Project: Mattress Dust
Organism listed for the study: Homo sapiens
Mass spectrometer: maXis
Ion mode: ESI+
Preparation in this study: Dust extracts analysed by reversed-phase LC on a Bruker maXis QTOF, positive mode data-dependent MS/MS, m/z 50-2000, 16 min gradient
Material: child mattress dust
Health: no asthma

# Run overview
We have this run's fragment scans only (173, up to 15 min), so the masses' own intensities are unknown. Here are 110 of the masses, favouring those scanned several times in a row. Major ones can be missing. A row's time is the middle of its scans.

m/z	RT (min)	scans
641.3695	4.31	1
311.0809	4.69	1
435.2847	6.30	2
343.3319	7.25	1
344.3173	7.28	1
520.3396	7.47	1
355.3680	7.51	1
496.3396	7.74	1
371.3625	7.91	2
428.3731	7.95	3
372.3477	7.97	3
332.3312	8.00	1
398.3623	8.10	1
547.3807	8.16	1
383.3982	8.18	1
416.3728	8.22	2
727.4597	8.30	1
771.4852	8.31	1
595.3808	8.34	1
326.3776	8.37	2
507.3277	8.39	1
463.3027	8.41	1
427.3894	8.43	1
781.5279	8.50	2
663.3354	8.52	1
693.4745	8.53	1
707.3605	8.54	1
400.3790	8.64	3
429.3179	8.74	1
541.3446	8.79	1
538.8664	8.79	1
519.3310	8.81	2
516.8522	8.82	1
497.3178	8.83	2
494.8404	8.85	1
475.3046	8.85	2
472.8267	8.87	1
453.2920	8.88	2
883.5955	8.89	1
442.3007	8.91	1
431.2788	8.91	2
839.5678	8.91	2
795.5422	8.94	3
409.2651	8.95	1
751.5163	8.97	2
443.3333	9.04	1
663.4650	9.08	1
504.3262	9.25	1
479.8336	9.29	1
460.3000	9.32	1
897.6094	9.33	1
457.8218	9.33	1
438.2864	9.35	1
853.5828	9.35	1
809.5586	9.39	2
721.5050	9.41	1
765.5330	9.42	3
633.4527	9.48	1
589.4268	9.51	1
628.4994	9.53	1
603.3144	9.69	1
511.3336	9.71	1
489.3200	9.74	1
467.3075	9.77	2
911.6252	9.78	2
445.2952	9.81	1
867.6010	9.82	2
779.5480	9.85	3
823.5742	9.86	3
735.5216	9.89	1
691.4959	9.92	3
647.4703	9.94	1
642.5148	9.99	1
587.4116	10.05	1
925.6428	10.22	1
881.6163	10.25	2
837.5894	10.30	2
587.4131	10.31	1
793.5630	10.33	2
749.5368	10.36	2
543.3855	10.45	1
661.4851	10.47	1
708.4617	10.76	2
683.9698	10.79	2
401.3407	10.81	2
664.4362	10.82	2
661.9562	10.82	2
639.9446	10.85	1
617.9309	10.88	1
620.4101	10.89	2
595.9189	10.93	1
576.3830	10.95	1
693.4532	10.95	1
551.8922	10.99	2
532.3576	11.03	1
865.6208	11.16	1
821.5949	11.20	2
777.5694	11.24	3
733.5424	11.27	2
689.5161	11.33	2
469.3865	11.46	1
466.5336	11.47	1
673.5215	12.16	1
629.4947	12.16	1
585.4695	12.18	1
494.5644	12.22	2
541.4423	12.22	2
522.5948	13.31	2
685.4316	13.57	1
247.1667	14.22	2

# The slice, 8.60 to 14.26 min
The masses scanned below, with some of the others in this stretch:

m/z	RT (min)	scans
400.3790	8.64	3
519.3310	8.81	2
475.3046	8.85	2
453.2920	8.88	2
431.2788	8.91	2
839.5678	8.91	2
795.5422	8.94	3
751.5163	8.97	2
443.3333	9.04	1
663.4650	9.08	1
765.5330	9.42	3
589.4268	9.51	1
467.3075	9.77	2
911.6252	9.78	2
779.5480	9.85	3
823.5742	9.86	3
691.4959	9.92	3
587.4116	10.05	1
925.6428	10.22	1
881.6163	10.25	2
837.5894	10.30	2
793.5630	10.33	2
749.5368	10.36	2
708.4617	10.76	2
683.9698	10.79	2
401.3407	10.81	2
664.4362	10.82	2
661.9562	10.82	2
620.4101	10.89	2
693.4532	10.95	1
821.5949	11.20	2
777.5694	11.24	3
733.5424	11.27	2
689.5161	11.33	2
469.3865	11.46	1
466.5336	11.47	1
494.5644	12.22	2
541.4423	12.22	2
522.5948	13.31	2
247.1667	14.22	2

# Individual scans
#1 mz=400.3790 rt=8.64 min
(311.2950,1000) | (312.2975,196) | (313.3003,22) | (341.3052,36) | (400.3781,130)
[M]+ of C24H50NO3; a weak lead is 2-hydroxyethyl-dimethyl-(2-octadecanoyloxyethyl)azanium, CCCCCCCCCCCCCCCCCC(=O)OCC[N+](C)(C)CCO or something close to it. Confidence 0.59.
Fragment ions:
  400.3781 precursor
  311.2950 C20H39O2+ (loss of C4H11NO)

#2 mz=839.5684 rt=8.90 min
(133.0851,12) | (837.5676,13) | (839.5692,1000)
Ion formula probably C41H84NaO15+. A better scan would help confirm this.

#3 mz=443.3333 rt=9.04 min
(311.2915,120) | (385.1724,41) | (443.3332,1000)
Ion C23H48NaO6+, likely [M+Na]+ of C23H48O6; structure open. Confidence 0.89. Likely class: Organooxygen compounds. Another ion of the same compound would help confirm this.
Fragment ions:
  443.3332 precursor
  311.2915 C20H39O2+

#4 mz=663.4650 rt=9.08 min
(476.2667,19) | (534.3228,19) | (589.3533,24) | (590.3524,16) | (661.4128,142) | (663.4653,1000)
Ion formula probably C33H68NaO11+. Another ion of the same compound would help confirm this.

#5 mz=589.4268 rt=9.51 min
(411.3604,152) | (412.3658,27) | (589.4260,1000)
Ion formula probably C32H61O9+. A better scan would help confirm this. Confidence 0.72.
Fragment ions:
  589.4260 precursor
  411.3604 C29H47O+
Chance of each structure for C32H60O9 [M+H]+:
  0.14 C=C(C)C(=O)OCCOCCOCCOCCOCCOCCOC(=O)CCCCCCCCCCCCCCC
  0.86 other

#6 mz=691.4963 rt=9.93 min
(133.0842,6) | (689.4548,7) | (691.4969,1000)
Ion formula probably C35H72NaO11+. Another ion of the same compound would help confirm this.

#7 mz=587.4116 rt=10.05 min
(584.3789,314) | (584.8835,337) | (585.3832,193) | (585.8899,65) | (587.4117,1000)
Composition C30H60NaO9+; not identified further. Another ion of the same compound would help confirm this.

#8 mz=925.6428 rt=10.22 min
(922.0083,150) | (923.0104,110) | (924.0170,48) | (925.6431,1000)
Ion formula probably C46H94NaO16+. Another ion of the same compound would help confirm this.

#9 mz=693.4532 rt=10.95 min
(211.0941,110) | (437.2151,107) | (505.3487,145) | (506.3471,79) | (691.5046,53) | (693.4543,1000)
Ion formula probably C37H66NaO10+.
Fragment ions:
  693.4543 precursor
  437.2151 C21H34NaO8+

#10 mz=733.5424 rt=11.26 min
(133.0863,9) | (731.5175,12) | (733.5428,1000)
Ion formula probably C38H78NaO11+. A better scan would help confirm this.

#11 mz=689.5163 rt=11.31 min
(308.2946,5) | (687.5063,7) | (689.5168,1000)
Ion formula probably C38H74O8P+. A better scan would help confirm this.

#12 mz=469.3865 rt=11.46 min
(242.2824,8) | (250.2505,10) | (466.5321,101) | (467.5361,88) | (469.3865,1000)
Composition C26H54NaO5+; not identified further. Another ion of the same compound would help confirm this.

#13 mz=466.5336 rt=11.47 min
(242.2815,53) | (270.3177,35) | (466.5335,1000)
Composition C32H68N+; not identified further. Confidence 0.95. Likely class: Organonitrogen compounds. A better scan would help confirm this.
Fragment ions:
  466.5335 precursor
  270.3177 C18H40N+
  242.2815 C16H36N+

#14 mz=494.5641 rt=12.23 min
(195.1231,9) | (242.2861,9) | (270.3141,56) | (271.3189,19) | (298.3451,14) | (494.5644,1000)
[M]+ of C34H72N; a weak lead is Dihexadecyldimethylammonium, CCCCCCCCCCCCCCCC[N+](C)(C)CCCCCCCCCCCCCCCC or something close to it. Confidence 0.52.
Fragment ions:
  494.5644 precursor
  298.3451 C20H44N+
  270.3141 C18H40N+
  242.2861 C16H36N+

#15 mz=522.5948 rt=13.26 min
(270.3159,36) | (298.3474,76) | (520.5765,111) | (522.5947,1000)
Composition C36H76N+; not identified further. Confidence 0.94. Likely class: Organonitrogen compounds.
Fragment ions:
  522.5947 precursor
  298.3474 C20H44N+
  270.3159 C18H40N+
Chance of each structure for C36H76N [M]+:
  0.19 hexadecyl-dimethyl-octadecylazanium, CCCCCCCCCCCCCCCCCC[N+](C)(C)CCCCCCCCCCCCCCCC
  0.05 hexadecan-2-yl-dimethyl-octadecylazanium, CCCCCCCCCCCCCCCCCC[N+](C)(C)C(C)CCCCCCCCCCCCCC
  0.05 hexadecyl-dimethyl-octadecan-2-ylazanium, CCCCCCCCCCCCCCCCC(C)[N+](C)(C)CCCCCCCCCCCCCCCC
  0.71 other

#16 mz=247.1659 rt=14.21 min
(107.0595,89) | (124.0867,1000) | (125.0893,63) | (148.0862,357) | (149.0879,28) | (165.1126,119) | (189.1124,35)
Ion formula probably C12H19N6+. Confidence 0.74.
Fragment ions:
  165.1126 C8H13N4+ (loss of C4H6N2)
  148.0862 C8H10N3+ (loss of C4H9N3)
  124.0867 C6H10N3+
  107.0595 C6H7N2+

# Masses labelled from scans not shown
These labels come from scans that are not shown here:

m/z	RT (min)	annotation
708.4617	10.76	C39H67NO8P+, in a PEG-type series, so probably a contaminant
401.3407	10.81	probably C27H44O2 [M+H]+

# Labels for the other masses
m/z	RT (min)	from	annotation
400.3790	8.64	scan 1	tentatively 2-hydroxyethyl-dimethyl-(2-octadecanoyloxyethyl)azanium or an isomer, C24H50NO3 [M]+, usually a lab contaminant
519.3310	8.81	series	probably a PEG-type polymer or detergent, in a series 44.026 Da apart in neutral mass
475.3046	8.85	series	probably a PEG-type polymer or detergent, in a series 44.026 Da apart in neutral mass
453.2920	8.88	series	probably a PEG-type polymer or detergent, in a series 44.026 Da apart in neutral mass
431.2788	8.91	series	probably a PEG-type polymer or detergent, in a series 44.026 Da apart in neutral mass
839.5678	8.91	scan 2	tentatively C41H84NaO15+
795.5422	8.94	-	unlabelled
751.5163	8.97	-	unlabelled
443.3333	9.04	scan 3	probably C23H48O6 [M+Na]+
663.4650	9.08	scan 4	tentatively C33H68NaO11+
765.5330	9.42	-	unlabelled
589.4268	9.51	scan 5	tentatively C32H61O9+
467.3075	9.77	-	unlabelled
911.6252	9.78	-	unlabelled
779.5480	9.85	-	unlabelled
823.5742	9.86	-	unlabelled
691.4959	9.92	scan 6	tentatively C35H72NaO11+
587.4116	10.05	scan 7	probably C30H60NaO9+
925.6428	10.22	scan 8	tentatively C46H94NaO16+
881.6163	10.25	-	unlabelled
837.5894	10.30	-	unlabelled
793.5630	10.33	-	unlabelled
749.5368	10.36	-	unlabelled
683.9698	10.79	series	probably a PEG-type polymer or detergent, in a series 44.026 Da apart in neutral mass
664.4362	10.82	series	probably a PEG-type polymer or detergent, in a series 44.026 Da apart in neutral mass
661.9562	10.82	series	probably a PEG-type polymer or detergent, in a series 44.026 Da apart in neutral mass
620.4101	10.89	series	probably a PEG-type polymer or detergent, in a series 44.026 Da apart in neutral mass
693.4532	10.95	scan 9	tentatively C37H66NaO10+
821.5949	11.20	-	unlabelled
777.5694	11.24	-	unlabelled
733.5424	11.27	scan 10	tentatively C38H78NaO11+
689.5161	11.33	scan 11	tentatively C38H74O8P+
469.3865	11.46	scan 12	probably C26H54NaO5+
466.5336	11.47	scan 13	probably C32H68N+
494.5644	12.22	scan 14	tentatively Dihexadecyldimethylammonium or an isomer, C34H72N [M]+, usually a lab contaminant
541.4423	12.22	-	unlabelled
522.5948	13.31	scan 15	C36H76N+
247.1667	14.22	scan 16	tentatively C12H19N6+